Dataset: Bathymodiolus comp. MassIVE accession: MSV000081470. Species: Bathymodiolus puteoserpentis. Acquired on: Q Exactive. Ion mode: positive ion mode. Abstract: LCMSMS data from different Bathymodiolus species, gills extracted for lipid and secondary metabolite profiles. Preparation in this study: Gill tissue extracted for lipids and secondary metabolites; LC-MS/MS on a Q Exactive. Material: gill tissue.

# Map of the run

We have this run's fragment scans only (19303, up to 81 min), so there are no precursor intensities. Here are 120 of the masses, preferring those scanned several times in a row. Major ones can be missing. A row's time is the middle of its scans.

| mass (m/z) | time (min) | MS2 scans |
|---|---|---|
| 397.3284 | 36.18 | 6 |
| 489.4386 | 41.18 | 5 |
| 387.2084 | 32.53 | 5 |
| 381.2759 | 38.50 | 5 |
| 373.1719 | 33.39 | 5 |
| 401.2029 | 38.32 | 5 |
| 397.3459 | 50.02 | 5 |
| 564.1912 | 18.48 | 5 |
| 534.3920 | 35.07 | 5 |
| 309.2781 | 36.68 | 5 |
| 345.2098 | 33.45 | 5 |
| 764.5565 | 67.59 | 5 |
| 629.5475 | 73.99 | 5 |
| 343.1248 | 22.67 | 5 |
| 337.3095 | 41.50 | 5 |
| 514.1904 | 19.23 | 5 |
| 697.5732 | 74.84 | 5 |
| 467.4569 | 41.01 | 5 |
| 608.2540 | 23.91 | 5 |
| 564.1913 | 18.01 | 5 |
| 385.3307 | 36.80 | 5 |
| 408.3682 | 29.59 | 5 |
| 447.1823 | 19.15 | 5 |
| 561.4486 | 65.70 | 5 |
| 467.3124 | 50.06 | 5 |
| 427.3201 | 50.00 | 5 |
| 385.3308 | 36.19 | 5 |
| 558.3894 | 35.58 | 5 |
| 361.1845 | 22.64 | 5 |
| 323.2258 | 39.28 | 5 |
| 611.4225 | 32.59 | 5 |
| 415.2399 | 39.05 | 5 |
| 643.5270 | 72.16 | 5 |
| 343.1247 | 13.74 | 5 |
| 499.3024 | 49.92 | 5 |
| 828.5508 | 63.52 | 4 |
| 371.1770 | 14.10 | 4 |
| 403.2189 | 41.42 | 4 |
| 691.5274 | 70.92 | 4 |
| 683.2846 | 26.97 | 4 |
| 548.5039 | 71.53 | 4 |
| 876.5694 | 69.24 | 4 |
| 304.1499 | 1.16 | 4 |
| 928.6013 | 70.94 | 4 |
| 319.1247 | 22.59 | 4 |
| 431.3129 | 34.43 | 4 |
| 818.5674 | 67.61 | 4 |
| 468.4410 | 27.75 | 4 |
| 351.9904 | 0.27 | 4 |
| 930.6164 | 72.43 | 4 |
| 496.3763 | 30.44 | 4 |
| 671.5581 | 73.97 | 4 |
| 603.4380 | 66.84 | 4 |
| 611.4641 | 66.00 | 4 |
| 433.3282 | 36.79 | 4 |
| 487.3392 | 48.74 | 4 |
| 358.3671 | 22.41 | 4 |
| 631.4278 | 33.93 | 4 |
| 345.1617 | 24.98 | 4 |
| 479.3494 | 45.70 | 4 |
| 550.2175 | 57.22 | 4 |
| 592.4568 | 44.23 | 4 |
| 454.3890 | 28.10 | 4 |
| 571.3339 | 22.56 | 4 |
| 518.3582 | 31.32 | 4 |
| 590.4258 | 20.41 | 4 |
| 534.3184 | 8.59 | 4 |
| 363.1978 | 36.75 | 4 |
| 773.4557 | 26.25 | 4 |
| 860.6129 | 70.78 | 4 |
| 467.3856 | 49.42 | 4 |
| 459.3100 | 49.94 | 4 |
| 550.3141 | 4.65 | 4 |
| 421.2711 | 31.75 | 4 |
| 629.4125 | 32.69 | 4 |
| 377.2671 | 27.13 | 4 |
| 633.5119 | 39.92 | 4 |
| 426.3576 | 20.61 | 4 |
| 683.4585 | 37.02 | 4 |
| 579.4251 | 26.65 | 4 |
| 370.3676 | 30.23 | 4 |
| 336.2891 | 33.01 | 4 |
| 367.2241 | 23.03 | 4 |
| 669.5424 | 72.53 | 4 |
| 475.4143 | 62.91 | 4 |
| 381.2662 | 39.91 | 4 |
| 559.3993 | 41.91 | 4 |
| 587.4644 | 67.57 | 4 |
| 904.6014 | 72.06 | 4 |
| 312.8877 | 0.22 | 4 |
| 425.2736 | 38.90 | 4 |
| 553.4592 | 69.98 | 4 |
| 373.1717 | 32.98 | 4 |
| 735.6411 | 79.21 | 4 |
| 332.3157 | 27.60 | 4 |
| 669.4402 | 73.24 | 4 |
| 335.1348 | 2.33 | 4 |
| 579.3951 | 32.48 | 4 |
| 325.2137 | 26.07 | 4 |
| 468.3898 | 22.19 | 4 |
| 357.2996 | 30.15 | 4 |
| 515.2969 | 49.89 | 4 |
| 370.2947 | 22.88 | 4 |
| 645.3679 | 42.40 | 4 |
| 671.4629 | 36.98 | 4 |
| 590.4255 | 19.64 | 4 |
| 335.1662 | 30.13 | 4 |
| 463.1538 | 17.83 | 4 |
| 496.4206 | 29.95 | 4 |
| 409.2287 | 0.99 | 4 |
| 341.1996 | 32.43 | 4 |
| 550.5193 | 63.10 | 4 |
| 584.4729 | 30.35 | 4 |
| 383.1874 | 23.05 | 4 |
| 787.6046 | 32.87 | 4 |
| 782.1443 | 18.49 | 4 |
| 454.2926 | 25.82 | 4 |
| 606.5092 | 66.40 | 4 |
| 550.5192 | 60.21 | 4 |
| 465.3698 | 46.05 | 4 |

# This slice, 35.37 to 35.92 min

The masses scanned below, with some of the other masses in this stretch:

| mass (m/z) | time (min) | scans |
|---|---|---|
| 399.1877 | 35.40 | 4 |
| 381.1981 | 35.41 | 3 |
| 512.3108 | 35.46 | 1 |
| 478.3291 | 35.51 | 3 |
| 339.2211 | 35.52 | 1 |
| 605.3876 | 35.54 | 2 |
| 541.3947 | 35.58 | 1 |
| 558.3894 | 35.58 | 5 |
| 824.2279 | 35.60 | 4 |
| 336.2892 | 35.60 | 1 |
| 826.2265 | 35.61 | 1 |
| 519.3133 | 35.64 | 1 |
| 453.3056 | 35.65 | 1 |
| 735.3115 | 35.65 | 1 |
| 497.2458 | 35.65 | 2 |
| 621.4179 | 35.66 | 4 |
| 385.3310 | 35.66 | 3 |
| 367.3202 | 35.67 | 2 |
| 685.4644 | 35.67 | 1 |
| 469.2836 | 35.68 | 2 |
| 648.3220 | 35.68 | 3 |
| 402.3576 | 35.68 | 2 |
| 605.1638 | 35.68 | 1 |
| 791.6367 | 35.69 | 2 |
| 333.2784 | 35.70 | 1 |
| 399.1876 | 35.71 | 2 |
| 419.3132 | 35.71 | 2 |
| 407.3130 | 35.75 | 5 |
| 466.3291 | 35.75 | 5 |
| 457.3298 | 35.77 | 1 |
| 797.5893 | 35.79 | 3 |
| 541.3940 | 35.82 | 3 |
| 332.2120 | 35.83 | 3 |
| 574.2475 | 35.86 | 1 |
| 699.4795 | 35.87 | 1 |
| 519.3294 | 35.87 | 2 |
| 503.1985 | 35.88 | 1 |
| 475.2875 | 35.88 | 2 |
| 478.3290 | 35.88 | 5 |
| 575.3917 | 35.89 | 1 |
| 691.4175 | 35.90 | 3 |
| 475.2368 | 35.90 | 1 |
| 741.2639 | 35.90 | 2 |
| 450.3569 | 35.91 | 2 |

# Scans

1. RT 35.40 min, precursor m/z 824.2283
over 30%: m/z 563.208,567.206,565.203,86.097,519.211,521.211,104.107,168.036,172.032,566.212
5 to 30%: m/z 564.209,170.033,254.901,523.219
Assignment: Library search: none. No confident formula. By mass alone: 104.107 C5H14NO+, 86.097 C5H12N+. Possible markers: 104.107 (choline), 86.097 (leucine or isoleucine immonium).

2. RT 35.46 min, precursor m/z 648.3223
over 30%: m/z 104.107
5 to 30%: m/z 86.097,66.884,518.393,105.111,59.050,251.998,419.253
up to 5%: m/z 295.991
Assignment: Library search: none. No confident formula. By mass alone: 104.107 C5H14NO+, 86.097 C5H12N+. Possible markers: 104.107 (choline).

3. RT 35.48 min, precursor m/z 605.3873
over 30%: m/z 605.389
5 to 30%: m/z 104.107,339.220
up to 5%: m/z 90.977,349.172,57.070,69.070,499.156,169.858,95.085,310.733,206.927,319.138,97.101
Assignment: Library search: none. No confident formula. By mass alone: 104.107 C5H14NO+, 97.101 C7H13+, 69.070 C5H9+, 57.070 C4H9+. Possible markers: 104.107 (choline).

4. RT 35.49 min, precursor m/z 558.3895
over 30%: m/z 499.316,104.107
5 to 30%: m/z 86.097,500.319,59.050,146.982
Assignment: C28H58NNaO6P+; most likely C28H58NO6P as [M+Na]+. No structure assigned. Class: Glycerophospholipids.
Peak formulas, by exact mass:
  59.050: C3H7O+
  86.097: C5H12N+
  104.107: C5H14NO+
  146.982: C2H5NaO4P+
  499.316: C25H49NaO6P+ (C3H9N lost)
Candidates for C28H58NO6P [M+Na]+, with the chance of each:
  0.18 CCCCCCCCCCCCCCCCCCOCC(CP(=O)([O-])OCC[N+](C)(C)C)OC(C)=O
  0.13 1-octadecyl-2-(1E-ethenyl)-glycero-3-phosphocholine, C=COC(COCCCCCCCCCCCCCCCCCC)COP(=O)([O-])OCC[N+](C)(C)C
  0.05 CCCCCCC=CCCCCCCCCCCCOCC(COP(=O)([O-])OCC[N+](C)(C)C)OC
  0.64 not listed

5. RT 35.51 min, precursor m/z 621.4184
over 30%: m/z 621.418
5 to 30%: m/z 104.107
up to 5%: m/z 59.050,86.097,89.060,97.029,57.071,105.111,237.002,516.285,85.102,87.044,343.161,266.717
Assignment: Composition C30H62NaO11+; not identified further. This ion alone may not settle the call.

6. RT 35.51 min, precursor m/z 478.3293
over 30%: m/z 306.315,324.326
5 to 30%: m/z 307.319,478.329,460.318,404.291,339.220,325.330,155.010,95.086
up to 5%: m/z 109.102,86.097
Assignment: Composition C24H49NO6P+; not identified further.

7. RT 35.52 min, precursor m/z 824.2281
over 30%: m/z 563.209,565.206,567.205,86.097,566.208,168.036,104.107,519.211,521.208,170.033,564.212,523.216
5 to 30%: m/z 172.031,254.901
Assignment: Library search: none. No confident formula. By mass alone: 104.107 C5H14NO+, 86.097 C5H12N+. Possible markers: 104.107 (choline), 86.097 (leucine or isoleucine immonium).

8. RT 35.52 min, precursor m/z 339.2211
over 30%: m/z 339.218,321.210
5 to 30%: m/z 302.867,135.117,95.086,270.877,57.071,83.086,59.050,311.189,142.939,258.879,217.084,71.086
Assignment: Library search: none. No confident formula. By mass alone: 135.117 C10H15+, 95.086 C7H11+, 83.086 C6H11+, 71.086 C5H11+.

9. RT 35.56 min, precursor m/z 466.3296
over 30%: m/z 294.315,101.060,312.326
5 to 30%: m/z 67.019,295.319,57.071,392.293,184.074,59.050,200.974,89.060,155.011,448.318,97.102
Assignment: C23H49NO6P+; most likely C23H48NO6P as [M+H]+. No structure assigned. Class: Glycerophospholipids.
Peak formulas, by exact mass:
  57.071: C4H9+
  59.050: C3H7O+
  67.019: C4H3O+
  97.102: C7H13+
  101.060: C5H9O2+
  155.011: C3H8O5P+
  184.074: C5H15NO4P+
  294.315: C20H40N+
  312.326: C20H42NO+
  392.293: C20H43NO4P+ (C3H6O2 lost)

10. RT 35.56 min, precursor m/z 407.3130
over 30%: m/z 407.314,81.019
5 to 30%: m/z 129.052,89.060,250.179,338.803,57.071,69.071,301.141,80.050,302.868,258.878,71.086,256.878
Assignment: Likely the lipid MG 20:1 (C23H44O4, [M+Na]+). This ion alone may not settle the call.
Peak formulas, by exact mass:
  57.071: C4H9+
  69.071: C5H9+
  71.086: C5H11+
  129.052: C4H10NaO3+
  407.314: C23H44NaO4+ (precursor)

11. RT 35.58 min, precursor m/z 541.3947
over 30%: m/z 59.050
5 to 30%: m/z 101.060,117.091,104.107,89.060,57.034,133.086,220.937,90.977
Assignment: [M+H]+ of C27H56O10; best candidate, uncertain: PPG (9), CC(O)COC(C)COC(C)COC(C)COC(C)COC(C)COC(C)COC(C)COC(C)CO. Class: Organooxygen compounds.
Peak formulas, by exact mass:
  57.034: C3H5O+
  59.050: C3H7O+
  89.060: C4H9O2+
  101.060: C5H9O2+
  117.091: C6H13O2+
  133.086: C6H13O3+
Candidates for C27H56O10 [M+H]+, with the chance of each:
  0.61 PPG (9), CC(O)COC(C)COC(C)COC(C)COC(C)COC(C)COC(C)COC(C)COC(C)CO
  0.39 not listed

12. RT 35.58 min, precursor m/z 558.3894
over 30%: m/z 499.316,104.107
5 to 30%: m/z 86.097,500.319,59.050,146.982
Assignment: C28H58NNaO6P+; most likely C28H58NO6P as [M+Na]+. No structure assigned. Class: Glycerophospholipids.
Peak formulas, by exact mass:
  59.050: C3H7O+
  86.097: C5H12N+
  104.107: C5H14NO+
  146.982: C2H5NaO4P+
  499.316: C25H49NaO6P+ (C3H9N lost)

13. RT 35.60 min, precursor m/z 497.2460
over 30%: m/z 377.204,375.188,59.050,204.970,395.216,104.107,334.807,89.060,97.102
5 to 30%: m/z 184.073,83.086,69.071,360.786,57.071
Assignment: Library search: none. No confident formula. By mass alone: 104.107 C5H14NO+, 97.102 C7H13+, 89.060 C4H9O2+, 83.086 C6H11+, 69.071 C5H9+. Possible markers: 104.107 (choline), 89.060 (polyethylene glycol unit).

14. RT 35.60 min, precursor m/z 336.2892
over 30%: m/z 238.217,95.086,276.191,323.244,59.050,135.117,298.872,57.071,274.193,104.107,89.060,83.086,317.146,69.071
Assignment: Ion formula probably C21H38NO2+.
Peak formulas, by exact mass:
  57.071: C4H9+
  59.050: C3H7O+
  69.071: C5H9+
  83.086: C6H11+
  95.086: C7H11+
  135.117: C10H15+
  238.217: C15H28NO+ (C6H10O lost)

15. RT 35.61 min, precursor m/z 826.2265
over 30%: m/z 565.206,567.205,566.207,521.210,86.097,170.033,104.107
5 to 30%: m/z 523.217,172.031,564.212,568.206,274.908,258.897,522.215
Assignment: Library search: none. No confident formula. By mass alone: 104.107 C5H14NO+, 86.097 C5H12N+. Possible markers: 104.107 (choline), 86.097 (leucine or isoleucine immonium).

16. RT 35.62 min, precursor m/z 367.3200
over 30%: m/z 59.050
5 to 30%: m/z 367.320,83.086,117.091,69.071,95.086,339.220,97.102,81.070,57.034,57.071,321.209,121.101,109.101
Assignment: A weak lead: MG 20:1, C23H44O4, [M+H-H2O]+.
Peak formulas, by exact mass:
  57.034: C3H5O+
  57.071: C4H9+
  59.050: C3H7O+
  69.071: C5H9+
  81.070: C6H9+
  83.086: C6H11+
  95.086: C7H11+
  97.102: C7H13+
  109.101: C8H13+
  117.091: C6H13O2+
  121.101: C9H13+
  367.320: C23H43O3+ (precursor)

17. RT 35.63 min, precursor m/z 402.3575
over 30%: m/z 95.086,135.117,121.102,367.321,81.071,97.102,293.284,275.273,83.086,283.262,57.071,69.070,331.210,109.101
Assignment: Appears at about the same time as scan 16, and together they fit one molecule, C23H44O4, as [M+H-H2O]+ there and [M+NH4]+ here. That would make the ion C23H48NO4+.
Peak formulas, by exact mass:
  57.071: C4H9+
  69.070: C5H9+
  81.071: C6H9+
  83.086: C6H11+
  95.086: C7H11+
  97.102: C7H13+
  109.101: C8H13+
  121.102: C9H13+
  135.117: C10H15+
  293.284: C20H37O+
  367.321: C23H43O3+ (H2O + NH3 lost)

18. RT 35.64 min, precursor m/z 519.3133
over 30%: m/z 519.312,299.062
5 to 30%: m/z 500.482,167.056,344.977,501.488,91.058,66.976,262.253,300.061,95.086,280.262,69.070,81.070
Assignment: Reads as siloxane background ion. A better scan would help confirm this.

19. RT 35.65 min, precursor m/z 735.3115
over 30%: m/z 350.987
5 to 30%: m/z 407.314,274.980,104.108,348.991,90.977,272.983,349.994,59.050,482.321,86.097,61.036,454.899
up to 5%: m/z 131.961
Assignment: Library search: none. No confident formula. By mass alone: 104.108 C5H14NO+, 86.097 C5H12N+. Possible markers: 104.108 (choline).

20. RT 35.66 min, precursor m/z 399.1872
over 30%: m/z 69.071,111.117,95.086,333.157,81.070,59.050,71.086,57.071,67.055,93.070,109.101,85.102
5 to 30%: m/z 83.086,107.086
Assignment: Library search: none. Tentative formulas, best first: C17H27N4O7+ 0.15; C16H31O11+ 0.09. By mass alone: 111.117 C8H15+, 109.101 C8H13+, 107.086 C8H11+, 95.086 C7H11+, 93.070 C7H9+, 85.102 C6H13+, 83.086 C6H11+, 81.070 C6H9+, 71.086 C5H11+, 69.071 C5H9+, 67.055 C5H7+.

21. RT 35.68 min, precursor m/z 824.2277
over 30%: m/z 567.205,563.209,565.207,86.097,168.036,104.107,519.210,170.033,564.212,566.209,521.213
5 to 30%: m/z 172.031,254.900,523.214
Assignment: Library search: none. No confident formula. By mass alone: 104.107 C5H14NO+, 86.097 C5H12N+. Possible markers: 104.107 (choline), 86.097 (leucine or isoleucine immonium).

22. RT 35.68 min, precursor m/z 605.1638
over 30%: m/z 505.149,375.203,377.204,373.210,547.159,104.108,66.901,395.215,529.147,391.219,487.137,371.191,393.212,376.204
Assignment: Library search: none. No confident formula. By mass alone: 104.108 C5H14NO+. Possible markers: 104.108 (choline).

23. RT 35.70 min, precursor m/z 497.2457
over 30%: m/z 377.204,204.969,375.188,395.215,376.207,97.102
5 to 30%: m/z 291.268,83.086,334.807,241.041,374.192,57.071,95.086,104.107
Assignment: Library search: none. No confident formula. By mass alone: 104.107 C5H14NO+, 97.102 C7H13+, 95.086 C7H11+, 83.086 C6H11+. Possible markers: 104.107 (choline).

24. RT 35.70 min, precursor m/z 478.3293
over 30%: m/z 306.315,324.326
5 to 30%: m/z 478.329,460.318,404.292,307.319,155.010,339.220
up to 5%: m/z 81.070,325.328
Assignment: [M+H]+ of LPE O-19:2, C24H48NO6P.
Peak formulas, by exact mass:
  81.070: C6H9+
  155.010: C3H8O5P+
  306.315: C21H40N+
  324.326: C21H42NO+
  404.292: C21H43NO4P+ (C3H6O2 lost)
  478.329: C24H49NO6P+ (precursor)

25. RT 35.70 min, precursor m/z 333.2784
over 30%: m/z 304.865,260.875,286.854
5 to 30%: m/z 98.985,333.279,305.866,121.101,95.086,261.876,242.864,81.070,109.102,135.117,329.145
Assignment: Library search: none. No confident formula. By mass alone: 135.117 C10H15+, 121.101 C9H13+, 109.102 C8H13+, 95.086 C7H11+, 81.070 C6H9+.

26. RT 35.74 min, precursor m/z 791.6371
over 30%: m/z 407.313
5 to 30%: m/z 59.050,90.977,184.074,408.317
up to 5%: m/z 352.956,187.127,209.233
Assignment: Comes out with scan 16, and together they fit one molecule, C23H44O4, as [M+H-H2O]+ there and [2M+Na]+ here. Likely the lipid MG 20:1 (C23H44O4, [2M+Na]+). This ion alone may not settle the call.
Peak formulas, by exact mass:
  59.050: C3H7O+
  407.313: C23H44NaO4+

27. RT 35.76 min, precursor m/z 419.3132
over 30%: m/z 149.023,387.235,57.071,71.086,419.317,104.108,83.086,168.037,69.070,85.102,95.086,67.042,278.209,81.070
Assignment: Ion formula probably C24H44NaO4+.
Peak formulas, by exact mass:
  57.071: C4H9+
  69.070: C5H9+
  71.086: C5H11+
  81.070: C6H9+
  83.086: C6H11+
  85.102: C6H13+
  95.086: C7H11+
  419.317: C24H44NaO4+ (precursor)

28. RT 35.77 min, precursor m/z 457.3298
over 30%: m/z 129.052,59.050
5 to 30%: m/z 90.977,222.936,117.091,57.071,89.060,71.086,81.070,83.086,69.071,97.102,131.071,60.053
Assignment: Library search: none. No confident formula. By mass alone: 131.071 C6H11O3+, 117.091 C6H13O2+, 97.102 C7H13+, 89.060 C4H9O2+, 83.086 C6H11+, 81.070 C6H9+, 71.086 C5H11+, 69.071 C5H9+.

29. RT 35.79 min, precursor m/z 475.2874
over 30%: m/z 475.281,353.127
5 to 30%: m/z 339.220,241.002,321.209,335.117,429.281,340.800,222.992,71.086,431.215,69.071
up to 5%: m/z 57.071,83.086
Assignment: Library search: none. No confident formula. By mass alone: 83.086 C6H11+, 71.086 C5H11+, 69.071 C5H9+, 57.071 C4H9+.

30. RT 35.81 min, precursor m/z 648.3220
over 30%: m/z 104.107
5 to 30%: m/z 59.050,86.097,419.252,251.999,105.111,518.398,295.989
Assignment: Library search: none. No confident formula. By mass alone: 104.107 C5H14NO+, 86.097 C5H12N+, 59.050 C3H7O+. Possible markers: 104.107 (choline).

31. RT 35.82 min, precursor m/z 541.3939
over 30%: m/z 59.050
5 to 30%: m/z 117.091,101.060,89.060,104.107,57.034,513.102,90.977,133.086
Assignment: Likely PPG (9), CC(O)COC(C)COC(C)COC(C)COC(C)COC(C)COC(C)COC(C)COC(C)CO or a close isomer (C27H56O10, [M+H]+). Class: Organooxygen compounds.
Peak formulas, by exact mass:
  57.034: C3H5O+
  59.050: C3H7O+
  89.060: C4H9O2+
  101.060: C5H9O2+
  117.091: C6H13O2+
  133.086: C6H13O3+
Candidates for C27H56O10 [M+H]+, with the chance of each:
  0.35 PPG (9), CC(O)COC(C)COC(C)COC(C)COC(C)COC(C)COC(C)COC(C)COC(C)CO
  0.65 not listed

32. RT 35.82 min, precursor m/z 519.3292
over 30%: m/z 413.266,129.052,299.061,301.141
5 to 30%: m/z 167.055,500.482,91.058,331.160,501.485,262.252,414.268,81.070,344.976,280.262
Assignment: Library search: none. No confident formula. By mass alone: 81.070 C6H9+.

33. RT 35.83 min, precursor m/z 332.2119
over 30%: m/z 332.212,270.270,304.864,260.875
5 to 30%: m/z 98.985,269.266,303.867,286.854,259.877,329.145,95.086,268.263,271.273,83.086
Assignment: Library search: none. No confident formula. By mass alone: 95.086 C7H11+, 83.086 C6H11+.

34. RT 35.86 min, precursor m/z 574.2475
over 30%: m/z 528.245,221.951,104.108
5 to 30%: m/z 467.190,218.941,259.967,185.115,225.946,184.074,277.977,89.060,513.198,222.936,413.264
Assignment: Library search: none. No confident formula. Mass differences fit CH2O2 to 528.245. By mass alone: 104.108 C5H14NO+, 89.060 C4H9O2+. Possible markers: 104.108 (choline).

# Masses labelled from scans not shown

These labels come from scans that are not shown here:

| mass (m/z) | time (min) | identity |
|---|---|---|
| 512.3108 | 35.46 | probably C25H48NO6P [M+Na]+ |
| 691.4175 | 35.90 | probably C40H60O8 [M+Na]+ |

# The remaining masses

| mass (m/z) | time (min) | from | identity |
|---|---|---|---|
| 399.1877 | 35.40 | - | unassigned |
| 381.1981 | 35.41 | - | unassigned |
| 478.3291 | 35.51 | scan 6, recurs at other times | probably C24H49NO6P+ (perhaps background, or a peak's tail) |
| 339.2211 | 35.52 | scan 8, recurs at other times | unassigned (perhaps background, or a peak's tail) |
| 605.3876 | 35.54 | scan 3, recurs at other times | unassigned (perhaps background, or a peak's tail) |
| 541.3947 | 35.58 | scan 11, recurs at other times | tentatively PPG (9), C27H56O10 [M+H]+, usually a lab contaminant (perhaps background, or a peak's tail) |
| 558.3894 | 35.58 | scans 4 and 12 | probably C28H58NO6P [M+Na]+ |
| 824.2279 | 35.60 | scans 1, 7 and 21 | unassigned |
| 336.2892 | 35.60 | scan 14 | tentatively C21H38NO2+ |
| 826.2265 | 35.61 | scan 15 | unassigned |
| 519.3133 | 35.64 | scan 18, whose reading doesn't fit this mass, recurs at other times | unassigned (perhaps background, or a peak's tail) |
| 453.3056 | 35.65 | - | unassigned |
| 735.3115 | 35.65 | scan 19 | unassigned |
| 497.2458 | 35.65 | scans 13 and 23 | unassigned |
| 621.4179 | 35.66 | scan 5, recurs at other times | probably C30H62NaO11+ (perhaps background, or a peak's tail) |
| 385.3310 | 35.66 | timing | probably [M+H]+ of the molecule that gives 791.6367 (likely MG 20:1) |
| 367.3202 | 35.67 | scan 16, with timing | probably [M+H-H2O]+ of the molecule that gives 791.6367 (likely MG 20:1) |
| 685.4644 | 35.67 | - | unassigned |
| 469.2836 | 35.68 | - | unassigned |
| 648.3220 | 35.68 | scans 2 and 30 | unassigned |
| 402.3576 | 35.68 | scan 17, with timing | probably [M+NH4]+ of the molecule that gives 791.6367 (likely MG 20:1) |
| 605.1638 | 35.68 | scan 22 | unassigned |
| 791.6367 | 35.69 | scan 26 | likely MG 20:1, C23H44O4 [2M+Na]+ |
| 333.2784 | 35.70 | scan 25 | unassigned |
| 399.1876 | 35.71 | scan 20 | unassigned |
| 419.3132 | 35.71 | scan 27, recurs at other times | tentatively C24H44NaO4+ (perhaps background, or a peak's tail) |
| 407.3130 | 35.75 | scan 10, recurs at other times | likely MG 20:1, C23H44O4 [M+Na]+ (perhaps background, or a peak's tail) |
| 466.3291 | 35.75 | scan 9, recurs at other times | probably C23H48NO6P [M+H]+ (perhaps background, or a peak's tail) |
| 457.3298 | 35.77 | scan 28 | unassigned |
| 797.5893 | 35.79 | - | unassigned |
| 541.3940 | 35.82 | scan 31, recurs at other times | likely PPG (9) or an isomer, C27H56O10 [M+H]+, usually a lab contaminant (perhaps background, or a peak's tail) |
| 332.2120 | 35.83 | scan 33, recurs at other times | unassigned (perhaps background, or a peak's tail) |
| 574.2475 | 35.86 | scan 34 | unassigned |
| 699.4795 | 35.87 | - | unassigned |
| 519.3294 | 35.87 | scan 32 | unassigned |
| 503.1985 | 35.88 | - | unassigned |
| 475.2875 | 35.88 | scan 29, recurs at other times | unassigned (perhaps background, or a peak's tail) |
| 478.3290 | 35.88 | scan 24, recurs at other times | LPE O-19:2, C24H48NO6P [M+H]+ (perhaps background, or a peak's tail) |
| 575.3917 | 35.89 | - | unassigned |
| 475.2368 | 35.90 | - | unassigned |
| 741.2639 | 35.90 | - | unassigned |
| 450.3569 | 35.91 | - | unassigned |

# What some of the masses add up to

- At 35.69 min, 4 masses probably come from one molecule, likely MG 20:1 (C23H44O4): 791.6367 [2M+Na]+, 385.3310 [M+H]+, 402.3576 [M+NH4]+ and 367.3202 [M+H-H2O]+.